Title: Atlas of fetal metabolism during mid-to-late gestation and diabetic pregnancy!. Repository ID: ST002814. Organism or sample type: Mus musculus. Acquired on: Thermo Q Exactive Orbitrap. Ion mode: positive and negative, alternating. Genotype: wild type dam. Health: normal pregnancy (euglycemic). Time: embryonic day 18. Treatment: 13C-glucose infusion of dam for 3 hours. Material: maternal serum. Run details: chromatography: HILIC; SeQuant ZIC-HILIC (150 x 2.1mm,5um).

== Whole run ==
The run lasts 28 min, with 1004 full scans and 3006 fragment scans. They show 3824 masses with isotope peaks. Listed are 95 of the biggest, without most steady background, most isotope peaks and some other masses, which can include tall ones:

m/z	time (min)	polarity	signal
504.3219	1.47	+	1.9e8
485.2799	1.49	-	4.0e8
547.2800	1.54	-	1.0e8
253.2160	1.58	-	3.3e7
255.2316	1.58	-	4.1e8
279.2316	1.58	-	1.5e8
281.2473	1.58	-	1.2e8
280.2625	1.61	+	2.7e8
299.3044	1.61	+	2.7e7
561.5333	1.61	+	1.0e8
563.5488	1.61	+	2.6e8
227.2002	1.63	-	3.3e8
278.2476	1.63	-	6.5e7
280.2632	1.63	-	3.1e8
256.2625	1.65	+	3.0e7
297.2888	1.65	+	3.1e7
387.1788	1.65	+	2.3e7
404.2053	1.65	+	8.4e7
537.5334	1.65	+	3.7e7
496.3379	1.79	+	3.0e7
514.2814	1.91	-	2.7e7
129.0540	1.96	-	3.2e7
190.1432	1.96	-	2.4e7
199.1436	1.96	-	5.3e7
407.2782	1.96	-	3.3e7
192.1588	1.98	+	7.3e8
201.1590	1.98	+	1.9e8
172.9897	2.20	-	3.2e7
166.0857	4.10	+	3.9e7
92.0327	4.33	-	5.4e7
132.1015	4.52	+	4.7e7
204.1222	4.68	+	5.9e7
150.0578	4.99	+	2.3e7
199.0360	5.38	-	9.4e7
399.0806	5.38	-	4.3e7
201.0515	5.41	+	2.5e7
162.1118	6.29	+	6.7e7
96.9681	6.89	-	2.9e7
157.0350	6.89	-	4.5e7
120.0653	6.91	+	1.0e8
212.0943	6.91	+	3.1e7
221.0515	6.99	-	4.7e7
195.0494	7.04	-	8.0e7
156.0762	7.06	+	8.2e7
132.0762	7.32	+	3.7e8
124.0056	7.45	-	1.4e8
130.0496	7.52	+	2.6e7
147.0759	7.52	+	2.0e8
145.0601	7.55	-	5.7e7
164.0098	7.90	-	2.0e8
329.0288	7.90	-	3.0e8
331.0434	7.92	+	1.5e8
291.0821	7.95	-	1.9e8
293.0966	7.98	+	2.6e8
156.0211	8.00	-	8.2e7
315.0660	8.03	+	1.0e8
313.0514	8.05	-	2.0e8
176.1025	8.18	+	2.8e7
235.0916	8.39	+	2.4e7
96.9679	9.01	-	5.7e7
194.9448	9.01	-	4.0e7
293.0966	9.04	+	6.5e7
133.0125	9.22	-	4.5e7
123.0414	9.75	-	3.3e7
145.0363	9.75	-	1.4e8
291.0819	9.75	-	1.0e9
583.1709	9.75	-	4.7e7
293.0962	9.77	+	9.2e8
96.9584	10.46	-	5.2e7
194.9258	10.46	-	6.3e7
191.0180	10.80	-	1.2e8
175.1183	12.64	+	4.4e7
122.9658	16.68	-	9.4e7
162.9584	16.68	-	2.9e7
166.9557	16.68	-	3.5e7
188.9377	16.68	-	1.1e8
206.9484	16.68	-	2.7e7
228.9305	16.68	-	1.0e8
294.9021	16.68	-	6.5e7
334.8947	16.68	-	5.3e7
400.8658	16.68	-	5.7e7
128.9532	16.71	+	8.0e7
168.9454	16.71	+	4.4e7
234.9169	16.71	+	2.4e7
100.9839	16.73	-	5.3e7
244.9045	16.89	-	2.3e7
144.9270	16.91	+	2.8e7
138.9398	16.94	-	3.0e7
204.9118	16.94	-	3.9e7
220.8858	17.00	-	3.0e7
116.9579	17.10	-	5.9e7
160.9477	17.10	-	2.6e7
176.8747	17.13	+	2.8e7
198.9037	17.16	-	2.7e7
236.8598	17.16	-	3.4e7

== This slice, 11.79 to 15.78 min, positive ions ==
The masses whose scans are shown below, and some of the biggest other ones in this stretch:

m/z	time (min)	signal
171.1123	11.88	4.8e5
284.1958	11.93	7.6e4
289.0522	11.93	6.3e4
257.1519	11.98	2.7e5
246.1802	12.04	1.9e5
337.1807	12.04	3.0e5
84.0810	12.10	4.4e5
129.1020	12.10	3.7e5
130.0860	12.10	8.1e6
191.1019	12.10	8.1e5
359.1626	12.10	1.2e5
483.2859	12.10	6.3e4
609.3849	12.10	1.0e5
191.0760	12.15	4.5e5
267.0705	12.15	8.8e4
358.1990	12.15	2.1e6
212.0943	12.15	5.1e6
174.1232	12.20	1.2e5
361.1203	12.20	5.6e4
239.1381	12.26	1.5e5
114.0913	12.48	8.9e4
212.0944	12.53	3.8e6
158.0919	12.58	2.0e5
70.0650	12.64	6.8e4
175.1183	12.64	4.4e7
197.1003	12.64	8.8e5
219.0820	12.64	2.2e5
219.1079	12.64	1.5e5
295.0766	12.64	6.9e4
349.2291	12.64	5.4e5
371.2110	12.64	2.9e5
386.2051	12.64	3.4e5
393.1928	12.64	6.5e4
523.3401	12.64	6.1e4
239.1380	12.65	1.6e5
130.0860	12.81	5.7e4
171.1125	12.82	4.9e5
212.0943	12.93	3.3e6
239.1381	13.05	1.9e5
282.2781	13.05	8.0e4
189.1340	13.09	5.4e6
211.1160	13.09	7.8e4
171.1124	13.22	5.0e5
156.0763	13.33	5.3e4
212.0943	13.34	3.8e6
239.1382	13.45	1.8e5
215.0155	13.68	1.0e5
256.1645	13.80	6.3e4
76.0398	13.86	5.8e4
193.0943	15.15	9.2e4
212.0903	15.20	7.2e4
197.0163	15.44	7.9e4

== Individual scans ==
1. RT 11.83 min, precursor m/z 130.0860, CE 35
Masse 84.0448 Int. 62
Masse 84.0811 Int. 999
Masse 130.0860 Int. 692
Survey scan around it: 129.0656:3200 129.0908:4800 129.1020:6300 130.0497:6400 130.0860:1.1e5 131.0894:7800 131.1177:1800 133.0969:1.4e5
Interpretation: Ion C6H12NO2+, likely [M+H]+ of C6H11NO2; structure open. Confidence 0.95.
Chance of each structure for C6H11NO2 [M+H]+:
- Pipecolic acid, O=C(O)C1CCCCN1 0.42
- N-Methyl-L-proline, CN1CCCC1C(=O)O 0.04
- other 0.54
Assigned peaks:
- 84.0448: C4H6NO+ loss of C2H6O
- 84.0811: C5H10N+ loss of CH2O2
- 130.0860: C6H12NO2+ (precursor)

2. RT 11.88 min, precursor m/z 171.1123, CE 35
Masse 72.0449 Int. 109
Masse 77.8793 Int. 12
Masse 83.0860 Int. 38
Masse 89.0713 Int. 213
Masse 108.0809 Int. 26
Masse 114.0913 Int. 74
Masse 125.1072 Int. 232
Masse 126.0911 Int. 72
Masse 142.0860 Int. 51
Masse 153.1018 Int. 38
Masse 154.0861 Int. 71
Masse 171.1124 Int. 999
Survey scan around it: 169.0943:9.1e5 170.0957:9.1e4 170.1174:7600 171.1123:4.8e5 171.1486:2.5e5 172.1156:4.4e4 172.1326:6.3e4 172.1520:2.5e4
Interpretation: The ion is C8H15N2O2+. Confidence 0.99.
Chance of each structure for C8H14N2O2 [M+H]+:
- 1,5-diazecane-2,6-dione, O=C1CCCCNC(=O)CCN1 0.10
- other 0.90
Assigned peaks:
- 72.0449: C3H6NO+ loss of C5H9NO
- 83.0860: C6H11+ loss of C2H4N2O2
- 89.0713: C3H9N2O+ loss of C5H6O
- 108.0809: C7H10N+ loss of CH5NO2
- 114.0913: C6H12NO+ loss of C2H3NO
- 125.1072: C7H13N2+ loss of CH2O2
- 126.0911: C7H12NO+ loss of CH3NO
- 142.0860: C7H12NO2+ loss of CH3N
- 153.1018: C8H13N2O+ loss of H2O
- 154.0861: C8H12NO2+ loss of NH3
- 171.1124: C8H15N2O2+ (precursor)

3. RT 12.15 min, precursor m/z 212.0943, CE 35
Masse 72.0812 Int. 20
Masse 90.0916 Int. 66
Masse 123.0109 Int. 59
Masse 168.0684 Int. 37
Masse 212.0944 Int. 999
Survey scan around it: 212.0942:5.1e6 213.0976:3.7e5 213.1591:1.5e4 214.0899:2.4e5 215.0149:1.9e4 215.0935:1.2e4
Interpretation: The ion is C7H18NO4S+. Confidence 1.00.
Assigned peaks:
- 72.0812: C4H10N+
- 90.0916: C4H12NO+
- 123.0109: C3H7O3S+ loss of C4H11NO
- 168.0684: C5H14NO3S+ loss of C2H4O
- 212.0944: C7H18NO4S+ (precursor)

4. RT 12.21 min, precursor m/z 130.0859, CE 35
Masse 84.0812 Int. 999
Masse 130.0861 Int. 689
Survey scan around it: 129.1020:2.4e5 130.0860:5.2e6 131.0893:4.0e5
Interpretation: Ion C6H12NO2+, likely [M+H]+ of C6H11NO2; structure open. Confidence 0.97.
Chance of each structure for C6H11NO2 [M+H]+:
- Pipecolic acid, O=C(O)C1CCCCN1 0.09
- 5-methylpyrrolidine-2-carboxylic acid, CC1CCC(C(=O)O)N1 0.06
- 4-Methyl-2-pyroolidine carboxylic acid, CC1CNC(C(=O)O)C1 0.05
- other 0.80
Assigned peaks:
- 84.0812: C5H10N+ loss of CH2O2
- 130.0861: C6H12NO2+ (precursor)

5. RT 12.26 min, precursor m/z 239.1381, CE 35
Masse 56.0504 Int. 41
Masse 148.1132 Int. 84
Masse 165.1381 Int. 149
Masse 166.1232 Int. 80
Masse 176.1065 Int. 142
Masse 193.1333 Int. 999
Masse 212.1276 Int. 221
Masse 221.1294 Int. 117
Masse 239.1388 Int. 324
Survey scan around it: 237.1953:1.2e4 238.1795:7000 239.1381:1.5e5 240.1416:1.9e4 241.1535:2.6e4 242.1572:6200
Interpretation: The ion is C12H19N2O3+. Confidence 0.98.
Chance of each structure for C12H18N2O3 [M+H]+:
- O=C(O)C1C2CNCC(C2)C2CCCC(=O)N21 0.04
- 2-amino-6-(2-formyl-5-methylpyrrol-1-yl)hexanoic acid, Cc1ccc(C=O)n1CCCCC(N)C(=O)O (in silico) 0.04
- O=C(O)C1CC2(CN1)CC1(CCCC1)NC2=O 0.03
- other 0.89
Assigned peaks:
- 56.0504: C3H6N+
- 165.1381: C10H17N2+ loss of C2H2O3
- 166.1232: C10H16NO+ loss of C2H3NO2
- 176.1065: C11H14NO+ loss of CH5NO2
- 193.1333: C11H17N2O+ loss of CH2O2
- 212.1276: C11H18NO3+ loss of HCN
- 221.1294: C12H17N2O2+ loss of H2O
- 239.1388: C12H19N2O3+ (precursor)

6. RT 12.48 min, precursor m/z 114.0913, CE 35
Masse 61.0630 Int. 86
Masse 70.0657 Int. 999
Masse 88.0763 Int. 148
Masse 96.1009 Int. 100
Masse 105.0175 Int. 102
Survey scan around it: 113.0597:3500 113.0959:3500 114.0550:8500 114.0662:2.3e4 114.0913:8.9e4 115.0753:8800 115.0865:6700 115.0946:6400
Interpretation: The ion is C6H12NO+. Confidence 0.92.
Chance of each structure for C6H11NO [M+H]+:
- 2,4,5-trimethyl-2,5-dihydro-1,3-oxazole, CC1=NC(C)OC1C 0.26
- other 0.74
Assigned peaks:
- 70.0657: C4H8N+ loss of C2H4O
- 88.0763: C4H10NO+ loss of C2H2

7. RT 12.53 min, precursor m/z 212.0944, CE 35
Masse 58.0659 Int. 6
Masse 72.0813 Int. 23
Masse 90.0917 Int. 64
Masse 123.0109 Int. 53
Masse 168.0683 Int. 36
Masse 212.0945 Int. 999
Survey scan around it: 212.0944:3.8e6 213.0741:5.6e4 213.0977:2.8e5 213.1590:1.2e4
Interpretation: The ion is C7H18NO4S+. Confidence 1.00. Class: Organic sulfonic acids and derivatives.
Assigned peaks:
- 58.0659: C3H8N+
- 72.0813: C4H10N+
- 90.0917: C4H12NO+
- 123.0109: C3H7O3S+ loss of C4H11NO
- 168.0683: C5H14NO3S+ loss of C2H4O
- 212.0945: C7H18NO4S+ (precursor)

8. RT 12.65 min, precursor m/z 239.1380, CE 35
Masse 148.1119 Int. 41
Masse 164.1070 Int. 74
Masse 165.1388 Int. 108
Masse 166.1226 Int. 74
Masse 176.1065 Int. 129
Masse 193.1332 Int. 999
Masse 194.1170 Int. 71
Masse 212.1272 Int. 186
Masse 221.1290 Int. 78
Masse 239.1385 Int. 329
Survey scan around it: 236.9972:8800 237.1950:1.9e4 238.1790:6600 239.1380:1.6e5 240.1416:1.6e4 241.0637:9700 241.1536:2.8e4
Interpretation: The ion is C12H19N2O3+. Confidence 0.98.
Chance of each structure for C12H18N2O3 [M+H]+:
- O=C(O)C1C2CNCC(C2)C2CCCC(=O)N21 0.04
- 2-amino-6-(2-formyl-5-methylpyrrol-1-yl)hexanoic acid, Cc1ccc(C=O)n1CCCCC(N)C(=O)O (in silico) 0.04
- O=C(O)C1CC2(CN1)CC1(CCCC1)NC2=O 0.03
- other 0.89
Assigned peaks:
- 148.1119: C10H14N+ loss of C2H5NO3
- 164.1070: C10H14NO+ loss of C2H5NO2
- 165.1388: C10H17N2+ loss of C2H2O3
- 166.1226: C10H16NO+ loss of C2H3NO2
- 176.1065: C11H14NO+ loss of CH5NO2
- 193.1332: C11H17N2O+ loss of CH2O2
- 194.1170: C11H16NO2+ loss of CH3NO
- 212.1272: C11H18NO3+ loss of HCN
- 221.1290: C12H17N2O2+ loss of H2O
- 239.1385: C12H19N2O3+ (precursor)

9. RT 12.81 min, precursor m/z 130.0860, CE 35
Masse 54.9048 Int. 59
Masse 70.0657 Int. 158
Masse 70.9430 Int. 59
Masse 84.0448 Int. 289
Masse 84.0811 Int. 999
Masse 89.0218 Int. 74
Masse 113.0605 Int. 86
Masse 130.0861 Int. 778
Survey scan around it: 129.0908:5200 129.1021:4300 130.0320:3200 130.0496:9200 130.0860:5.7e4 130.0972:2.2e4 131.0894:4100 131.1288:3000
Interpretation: The ion is C6H12NO2+. Possibly formed in the source. Confidence 1.00.
Assigned peaks:
- 70.0657: C4H8N+ loss of C2H4O2
- 84.0448: C4H6NO+ loss of C2H6O
- 84.0811: C5H10N+ loss of CH2O2
- 113.0605: C6H9O2+ loss of NH3
- 130.0861: C6H12NO2+ (precursor)

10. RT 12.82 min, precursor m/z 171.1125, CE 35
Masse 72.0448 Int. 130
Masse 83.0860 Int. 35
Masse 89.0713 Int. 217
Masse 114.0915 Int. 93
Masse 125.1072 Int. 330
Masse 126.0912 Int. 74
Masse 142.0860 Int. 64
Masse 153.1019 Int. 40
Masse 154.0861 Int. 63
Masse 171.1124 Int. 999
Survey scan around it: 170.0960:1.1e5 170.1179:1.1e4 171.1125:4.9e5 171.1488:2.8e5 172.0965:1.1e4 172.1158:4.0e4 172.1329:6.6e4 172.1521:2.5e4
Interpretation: The ion is C8H15N2O2+. Confidence 0.99.
Chance of each structure for C8H14N2O2 [M+H]+:
- 1,5-diazecane-2,6-dione, O=C1CCCCNC(=O)CCN1 0.10
- other 0.90
Assigned peaks:
- 72.0448: C3H6NO+ loss of C5H9NO
- 83.0860: C6H11+ loss of C2H4N2O2
- 89.0713: C3H9N2O+ loss of C5H6O
- 114.0915: C6H12NO+ loss of C2H3NO
- 125.1072: C7H13N2+ loss of CH2O2
- 126.0912: C7H12NO+ loss of CH3NO
- 142.0860: C7H12NO2+ loss of CH3N
- 153.1019: C8H13N2O+ loss of H2O
- 154.0861: C8H12NO2+ loss of NH3
- 171.1124: C8H15N2O2+ (precursor)

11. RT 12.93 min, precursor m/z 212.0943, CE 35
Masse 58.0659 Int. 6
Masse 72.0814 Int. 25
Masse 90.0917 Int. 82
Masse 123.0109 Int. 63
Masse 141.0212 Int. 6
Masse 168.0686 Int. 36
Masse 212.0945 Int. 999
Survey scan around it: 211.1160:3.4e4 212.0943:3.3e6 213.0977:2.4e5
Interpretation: The ion is C7H18NO4S+. Confidence 1.00.
Assigned peaks:
- 58.0659: C3H8N+
- 72.0814: C4H10N+
- 90.0917: C4H12NO+
- 123.0109: C3H7O3S+ loss of C4H11NO
- 141.0212: C3H9O4S+ loss of C4H9N
- 168.0686: C5H14NO3S+ loss of C2H4O
- 212.0945: C7H18NO4S+ (precursor)

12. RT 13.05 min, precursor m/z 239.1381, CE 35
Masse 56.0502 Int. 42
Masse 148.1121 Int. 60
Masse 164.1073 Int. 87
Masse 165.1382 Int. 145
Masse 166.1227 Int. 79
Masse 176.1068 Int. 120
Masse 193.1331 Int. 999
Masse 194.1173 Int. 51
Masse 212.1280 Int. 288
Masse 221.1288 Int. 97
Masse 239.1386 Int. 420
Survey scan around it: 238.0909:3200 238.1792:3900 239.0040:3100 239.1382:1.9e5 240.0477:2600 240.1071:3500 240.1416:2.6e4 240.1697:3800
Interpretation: The ion is C12H19N2O3+. Confidence 0.98. Class: Carboxylic acids and derivatives.
Chance of each structure for C12H18N2O3 [M+H]+:
- O=C(O)C1C2CNCC(C2)C2CCCC(=O)N21 0.04
- 2-amino-6-(2-formyl-5-methylpyrrol-1-yl)hexanoic acid, Cc1ccc(C=O)n1CCCCC(N)C(=O)O (in silico) 0.04
- O=C(O)C1CC2(CN1)CC1(CCCC1)NC2=O 0.03
- other 0.89
Assigned peaks:
- 56.0502: C3H6N+
- 148.1121: C10H14N+ loss of C2H5NO3
- 164.1073: C10H14NO+ loss of C2H5NO2
- 165.1382: C10H17N2+ loss of C2H2O3
- 166.1227: C10H16NO+ loss of C2H3NO2
- 176.1068: C11H14NO+ loss of CH5NO2
- 193.1331: C11H17N2O+ loss of CH2O2
- 194.1173: C11H16NO2+ loss of CH3NO
- 212.1280: C11H18NO3+ loss of HCN
- 221.1288: C12H17N2O2+ loss of H2O
- 239.1386: C12H19N2O3+ (precursor)

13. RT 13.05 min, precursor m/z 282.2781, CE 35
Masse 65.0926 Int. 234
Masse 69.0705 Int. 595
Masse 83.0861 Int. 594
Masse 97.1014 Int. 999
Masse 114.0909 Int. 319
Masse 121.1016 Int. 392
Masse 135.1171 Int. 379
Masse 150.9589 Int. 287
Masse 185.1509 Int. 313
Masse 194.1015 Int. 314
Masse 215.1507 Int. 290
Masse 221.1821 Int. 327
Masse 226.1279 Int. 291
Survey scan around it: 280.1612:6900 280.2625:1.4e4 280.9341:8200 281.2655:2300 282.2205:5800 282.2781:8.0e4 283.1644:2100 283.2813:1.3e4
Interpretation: The ion is C18H36NO+. Confidence 0.98.
Assigned peaks:
- 69.0705: C5H9+
- 83.0861: C6H11+
- 97.1014: C7H13+
- 114.0909: C6H12NO+
- 121.1016: C9H13+
- 135.1171: C10H15+

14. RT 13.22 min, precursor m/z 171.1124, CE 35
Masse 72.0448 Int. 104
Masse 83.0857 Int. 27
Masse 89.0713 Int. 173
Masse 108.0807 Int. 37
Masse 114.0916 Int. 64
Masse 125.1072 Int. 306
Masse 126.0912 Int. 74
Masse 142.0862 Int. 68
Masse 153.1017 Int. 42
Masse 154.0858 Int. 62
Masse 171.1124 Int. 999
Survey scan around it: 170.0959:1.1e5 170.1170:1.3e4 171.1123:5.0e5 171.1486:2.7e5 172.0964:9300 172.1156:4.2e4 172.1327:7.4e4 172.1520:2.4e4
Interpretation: The ion is C8H15N2O2+. Confidence 0.99.
Chance of each structure for C8H14N2O2 [M+H]+:
- 1,5-diazecane-2,6-dione, O=C1CCCCNC(=O)CCN1 0.10
- other 0.90
Assigned peaks:
- 72.0448: C3H6NO+ loss of C5H9NO
- 83.0857: C6H11+ loss of C2H4N2O2
- 89.0713: C3H9N2O+ loss of C5H6O
- 108.0807: C7H10N+ loss of CH5NO2
- 114.0916: C6H12NO+ loss of C2H3NO
- 125.1072: C7H13N2+ loss of CH2O2
- 126.0912: C7H12NO+ loss of CH3NO
- 142.0862: C7H12NO2+ loss of CH3N
- 153.1017: C8H13N2O+ loss of H2O
- 154.0858: C8H12NO2+ loss of NH3
- 171.1124: C8H15N2O2+ (precursor)

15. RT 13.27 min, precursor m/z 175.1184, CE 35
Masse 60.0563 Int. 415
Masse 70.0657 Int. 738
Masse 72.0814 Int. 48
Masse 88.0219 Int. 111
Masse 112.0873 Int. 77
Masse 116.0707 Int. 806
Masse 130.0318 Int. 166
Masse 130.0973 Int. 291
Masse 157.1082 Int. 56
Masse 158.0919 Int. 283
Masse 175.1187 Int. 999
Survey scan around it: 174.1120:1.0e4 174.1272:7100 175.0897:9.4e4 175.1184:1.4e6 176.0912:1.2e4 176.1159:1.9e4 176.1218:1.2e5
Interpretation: C6H14N4O2, seen as [M+H]+. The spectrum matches Arginine, C(CCC(N)C(=O)O)NC(=N)N (MSI level 2). Isomers are not excluded.
Assigned peaks:
- 70.0657: C4H8N+
- 72.0814: C4H10N+
- 112.0873: C5H10N3+ loss of CH5NO2
- 116.0707: C5H10NO2+ (*CCCC(N)C(=O)O)
- 130.0973: C5H12N3O+ loss of CH3NO
- 157.1082: C6H13N4O+ loss of H2O
- 158.0919: C6H12N3O2+ loss of NH3
- 175.1187: C6H15N4O2+ (precursor)

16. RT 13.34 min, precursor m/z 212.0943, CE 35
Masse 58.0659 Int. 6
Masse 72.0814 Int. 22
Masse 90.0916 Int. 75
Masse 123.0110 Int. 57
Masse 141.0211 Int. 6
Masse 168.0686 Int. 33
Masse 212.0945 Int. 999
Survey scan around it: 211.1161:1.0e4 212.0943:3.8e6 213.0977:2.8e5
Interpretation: The ion is C7H18NO4S+. Confidence 1.00. Class: Organic sulfonic acids and derivatives.
Assigned peaks:
- 58.0659: C3H8N+
- 72.0814: C4H10N+
- 90.0916: C4H12NO+
- 123.0110: C3H7O3S+ loss of C4H11NO
- 141.0211: C3H9O4S+ loss of C4H9N
- 168.0686: C5H14NO3S+ loss of C2H4O
- 212.0945: C7H18NO4S+ (precursor)

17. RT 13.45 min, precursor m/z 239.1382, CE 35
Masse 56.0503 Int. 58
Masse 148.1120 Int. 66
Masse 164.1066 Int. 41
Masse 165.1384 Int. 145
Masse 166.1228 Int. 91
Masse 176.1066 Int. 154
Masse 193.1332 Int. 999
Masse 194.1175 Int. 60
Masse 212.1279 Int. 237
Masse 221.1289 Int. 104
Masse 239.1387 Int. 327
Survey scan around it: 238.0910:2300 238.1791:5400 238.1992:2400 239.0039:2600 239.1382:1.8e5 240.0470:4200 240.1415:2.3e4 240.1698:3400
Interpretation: The ion is C12H19N2O3+. Confidence 0.98. Class: Carboxylic acids and derivatives.
Chance of each structure for C12H18N2O3 [M+H]+:
- O=C(O)C1C2CNCC(C2)C2CCCC(=O)N21 0.04
- 2-amino-6-(2-formyl-5-methylpyrrol-1-yl)hexanoic acid, Cc1ccc(C=O)n1CCCCC(N)C(=O)O (in silico) 0.04
- O=C(O)C1CC2(CN1)CC1(CCCC1)NC2=O 0.03
- other 0.89
Assigned peaks:
- 56.0503: C3H6N+
- 148.1120: C10H14N+ loss of C2H5NO3
- 164.1066: C10H14NO+ loss of C2H5NO2
- 165.1384: C10H17N2+ loss of C2H2O3
- 166.1228: C10H16NO+ loss of C2H3NO2
- 176.1066: C11H14NO+ loss of CH5NO2
- 193.1332: C11H17N2O+ loss of CH2O2
- 194.1175: C11H16NO2+ loss of CH3NO
- 212.1279: C11H18NO3+ loss of HCN
- 221.1289: C12H17N2O2+ loss of H2O
- 239.1387: C12H19N2O3+ (precursor)

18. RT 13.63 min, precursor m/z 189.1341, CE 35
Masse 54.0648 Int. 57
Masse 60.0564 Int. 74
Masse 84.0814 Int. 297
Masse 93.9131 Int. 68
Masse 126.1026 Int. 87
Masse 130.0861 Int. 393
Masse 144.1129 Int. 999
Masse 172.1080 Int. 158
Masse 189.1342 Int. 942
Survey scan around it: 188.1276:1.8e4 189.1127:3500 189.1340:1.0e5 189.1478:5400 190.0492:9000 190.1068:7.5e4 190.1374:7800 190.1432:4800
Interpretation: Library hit: Homoarginine; C7H16N4O2; [M+H]+; C(CCCNC(=N)N)C(N)C(=O)O. A positional isomer or stereoisomer could give the same spectrum.
Assigned peaks:
- 84.0814: C5H10N+
- 126.1026: C6H12N3+ loss of CH5NO2
- 130.0861: C6H12NO2+ (*CCCCC(N)C(=O)O)
- 144.1129: C6H14N3O+ loss of CH3NO
- 172.1080: C7H14N3O2+ loss of NH3
- 189.1342: C7H17N4O2+ (precursor)

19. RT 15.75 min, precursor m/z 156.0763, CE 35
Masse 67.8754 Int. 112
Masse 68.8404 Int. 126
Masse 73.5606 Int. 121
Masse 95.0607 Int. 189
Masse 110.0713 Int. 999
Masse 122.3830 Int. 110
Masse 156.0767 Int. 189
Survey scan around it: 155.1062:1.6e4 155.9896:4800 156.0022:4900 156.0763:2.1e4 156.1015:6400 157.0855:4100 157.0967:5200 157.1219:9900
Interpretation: [M+H]+ of C6H9N3O2; probably histidine, NC(Cc1c[nH]cn1)C(=O)O or a near isomer. Confidence 0.77. The spectrum may be mixed.
Chance of each structure for C6H9N3O2 [M+H]+:
- histidine, NC(Cc1c[nH]cn1)C(=O)O 0.37
- NC(Cc1cn2n1C2)C(=O)O 0.03
- 2-amino-3-(4H-pyrazol-3-yl)propanoic acid, NC(CC1=NN=CC1)C(=O)O 0.03
- other 0.57
Assigned peaks:
- 95.0607: C5H7N2+ loss of CH3NO2
- 110.0713: C5H8N3+ loss of CH2O2
- 156.0767: C6H10N3O2+ (precursor)

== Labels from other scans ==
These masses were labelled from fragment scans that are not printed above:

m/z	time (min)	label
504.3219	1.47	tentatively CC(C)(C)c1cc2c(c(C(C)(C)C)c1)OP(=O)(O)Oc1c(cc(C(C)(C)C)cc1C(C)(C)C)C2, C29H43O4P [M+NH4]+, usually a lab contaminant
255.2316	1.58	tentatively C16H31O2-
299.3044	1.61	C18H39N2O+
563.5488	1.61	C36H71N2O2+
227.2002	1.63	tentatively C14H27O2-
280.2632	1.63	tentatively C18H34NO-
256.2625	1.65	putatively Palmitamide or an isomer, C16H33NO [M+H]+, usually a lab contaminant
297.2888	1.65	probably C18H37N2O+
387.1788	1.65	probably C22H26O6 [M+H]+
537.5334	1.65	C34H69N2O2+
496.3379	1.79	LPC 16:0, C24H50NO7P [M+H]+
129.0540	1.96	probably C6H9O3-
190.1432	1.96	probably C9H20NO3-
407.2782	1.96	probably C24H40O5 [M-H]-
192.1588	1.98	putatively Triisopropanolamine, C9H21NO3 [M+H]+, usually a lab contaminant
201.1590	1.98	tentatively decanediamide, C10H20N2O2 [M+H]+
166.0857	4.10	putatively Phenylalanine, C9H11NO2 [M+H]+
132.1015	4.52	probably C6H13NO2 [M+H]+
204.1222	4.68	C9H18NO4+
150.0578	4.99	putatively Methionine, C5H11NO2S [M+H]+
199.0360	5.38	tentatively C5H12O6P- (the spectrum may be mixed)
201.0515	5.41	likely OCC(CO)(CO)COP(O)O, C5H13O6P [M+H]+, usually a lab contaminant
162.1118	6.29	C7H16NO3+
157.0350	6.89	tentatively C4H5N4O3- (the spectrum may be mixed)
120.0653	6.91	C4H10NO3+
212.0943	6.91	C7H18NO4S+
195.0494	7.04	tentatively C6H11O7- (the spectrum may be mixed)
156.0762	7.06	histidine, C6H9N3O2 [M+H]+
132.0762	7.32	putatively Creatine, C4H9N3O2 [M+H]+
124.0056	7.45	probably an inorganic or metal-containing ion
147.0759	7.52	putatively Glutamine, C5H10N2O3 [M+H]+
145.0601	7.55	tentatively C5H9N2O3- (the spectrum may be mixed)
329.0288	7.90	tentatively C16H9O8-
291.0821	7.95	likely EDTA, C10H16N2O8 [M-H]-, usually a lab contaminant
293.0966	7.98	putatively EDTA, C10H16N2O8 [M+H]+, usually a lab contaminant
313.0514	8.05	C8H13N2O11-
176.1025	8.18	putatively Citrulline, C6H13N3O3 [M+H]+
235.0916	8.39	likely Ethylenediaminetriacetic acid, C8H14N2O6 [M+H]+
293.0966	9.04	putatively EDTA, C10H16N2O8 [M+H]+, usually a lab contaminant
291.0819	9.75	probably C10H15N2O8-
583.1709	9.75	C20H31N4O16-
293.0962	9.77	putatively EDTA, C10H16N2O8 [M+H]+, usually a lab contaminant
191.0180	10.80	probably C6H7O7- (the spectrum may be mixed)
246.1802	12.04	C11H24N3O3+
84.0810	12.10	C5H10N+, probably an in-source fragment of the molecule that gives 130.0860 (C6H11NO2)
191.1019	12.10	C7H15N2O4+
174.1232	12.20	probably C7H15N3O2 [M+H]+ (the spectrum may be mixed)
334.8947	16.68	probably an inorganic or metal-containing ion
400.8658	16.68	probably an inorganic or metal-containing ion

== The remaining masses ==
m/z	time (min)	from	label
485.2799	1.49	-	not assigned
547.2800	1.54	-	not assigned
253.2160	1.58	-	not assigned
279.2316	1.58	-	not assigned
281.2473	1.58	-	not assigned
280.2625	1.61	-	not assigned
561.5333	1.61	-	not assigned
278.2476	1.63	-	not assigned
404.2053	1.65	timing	probably [M+NH4]+ of the molecule that gives 387.1788 (C22H26O6)
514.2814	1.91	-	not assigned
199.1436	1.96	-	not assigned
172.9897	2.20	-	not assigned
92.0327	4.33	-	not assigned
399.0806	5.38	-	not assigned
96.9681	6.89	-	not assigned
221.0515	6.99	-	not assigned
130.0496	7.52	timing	probably [M+H-NH3]+ of the molecule that gives 147.0759 (putatively Glutamine)
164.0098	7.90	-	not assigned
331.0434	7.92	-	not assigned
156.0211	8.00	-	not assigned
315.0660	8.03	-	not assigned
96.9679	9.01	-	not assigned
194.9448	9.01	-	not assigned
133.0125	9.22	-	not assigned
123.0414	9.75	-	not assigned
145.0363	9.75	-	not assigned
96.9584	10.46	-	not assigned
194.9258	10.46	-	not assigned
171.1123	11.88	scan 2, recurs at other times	C8H15N2O2+ (perhaps background, or a peak's tail)
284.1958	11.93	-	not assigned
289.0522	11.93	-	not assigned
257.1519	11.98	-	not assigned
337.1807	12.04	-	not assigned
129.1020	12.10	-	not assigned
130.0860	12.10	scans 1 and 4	probably C6H11NO2 [M+H]+
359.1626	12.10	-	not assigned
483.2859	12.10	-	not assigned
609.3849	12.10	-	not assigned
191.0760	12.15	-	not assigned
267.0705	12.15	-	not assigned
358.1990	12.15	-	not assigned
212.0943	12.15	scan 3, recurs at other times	C7H18NO4S+ (perhaps background, or a peak's tail)
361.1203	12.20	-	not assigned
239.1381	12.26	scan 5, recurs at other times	C12H19N2O3+ (perhaps background, or a peak's tail)
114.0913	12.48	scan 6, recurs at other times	C6H12NO+ (perhaps background, or a peak's tail)
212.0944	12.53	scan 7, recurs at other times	C7H18NO4S+ (perhaps background, or a peak's tail)
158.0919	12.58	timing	probably [M+H-NH3]+ of the molecule that gives 175.1183 (putatively Arginine)
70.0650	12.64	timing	probably an in-source fragment of the molecule that gives 175.1183 (putatively Arginine)
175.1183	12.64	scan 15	putatively Arginine, C6H14N4O2 [M+H]+
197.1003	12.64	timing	probably [M+Na]+ of the molecule that gives 175.1183 (putatively Arginine)
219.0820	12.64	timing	probably [M+2Na-H]+ of the molecule that gives 175.1183 (putatively Arginine)
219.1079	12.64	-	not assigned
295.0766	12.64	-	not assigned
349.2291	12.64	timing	probably [2M+H]+ of the molecule that gives 175.1183 (putatively Arginine)
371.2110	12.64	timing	probably [2M+Na]+ of the molecule that gives 175.1183 (putatively Arginine)
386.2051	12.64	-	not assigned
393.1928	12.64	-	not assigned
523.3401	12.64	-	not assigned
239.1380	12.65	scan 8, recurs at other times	C12H19N2O3+ (perhaps background, or a peak's tail)
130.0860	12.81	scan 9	C6H12NO2+
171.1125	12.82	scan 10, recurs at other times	C8H15N2O2+ (perhaps background, or a peak's tail)
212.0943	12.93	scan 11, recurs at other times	C7H18NO4S+ (perhaps background, or a peak's tail)
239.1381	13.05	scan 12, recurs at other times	C12H19N2O3+ (perhaps background, or a peak's tail)
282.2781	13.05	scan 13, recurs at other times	C18H36NO+ (perhaps background, or a peak's tail)
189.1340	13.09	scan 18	putatively Homoarginine, C7H16N4O2 [M+H]+
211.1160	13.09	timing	probably [M+Na]+ of the molecule that gives 189.1340 (putatively Homoarginine)
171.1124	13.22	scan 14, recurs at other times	C8H15N2O2+ (perhaps background, or a peak's tail)
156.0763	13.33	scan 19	likely histidine or an isomer, C6H9N3O2 [M+H]+ (the spectrum may be mixed)
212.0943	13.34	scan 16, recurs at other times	C7H18NO4S+ (perhaps background, or a peak's tail)
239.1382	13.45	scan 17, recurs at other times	C12H19N2O3+ (perhaps background, or a peak's tail)
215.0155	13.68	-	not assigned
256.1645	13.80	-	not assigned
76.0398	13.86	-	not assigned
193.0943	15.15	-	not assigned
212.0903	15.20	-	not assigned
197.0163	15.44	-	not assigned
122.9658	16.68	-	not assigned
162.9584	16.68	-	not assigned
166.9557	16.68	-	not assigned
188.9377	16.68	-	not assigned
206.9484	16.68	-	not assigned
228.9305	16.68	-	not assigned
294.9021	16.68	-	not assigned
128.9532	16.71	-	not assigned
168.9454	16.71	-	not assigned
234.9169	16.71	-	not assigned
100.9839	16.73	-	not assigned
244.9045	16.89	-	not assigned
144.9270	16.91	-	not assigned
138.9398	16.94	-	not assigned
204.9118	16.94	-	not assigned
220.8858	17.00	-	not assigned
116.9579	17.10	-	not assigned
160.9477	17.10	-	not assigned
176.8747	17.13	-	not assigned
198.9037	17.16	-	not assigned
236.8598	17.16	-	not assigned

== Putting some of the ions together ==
- At 1.65 min, 2 masses probably come from one molecule, C22H26O6: 387.1788 [M+H]+ and 404.2053 [M+NH4]+.
- At 7.52 min, 2 masses probably come from one molecule, putatively Glutamine (C5H10N2O3): 147.0759 [M+H]+ and 130.0496 [M+H-NH3]+.
- At 12.10 min, 2 masses probably come from one molecule, C6H11NO2: 130.0860 [M+H]+ and 84.0810 fragment.
- At 12.64 min, 7 masses probably come from one molecule, putatively Arginine (C6H14N4O2): 175.1183 [M+H]+, 197.1003 [M+Na]+, 219.0820 [M+2Na-H]+, 349.2291 [2M+H]+, 371.2110 [2M+Na]+, 158.0919 [M+H-NH3]+ and 70.0650 fragment.
- At 13.09 min, 2 masses probably come from one molecule, putatively Homoarginine (C7H16N4O2): 189.1340 [M+H]+ and 211.1160 [M+Na]+.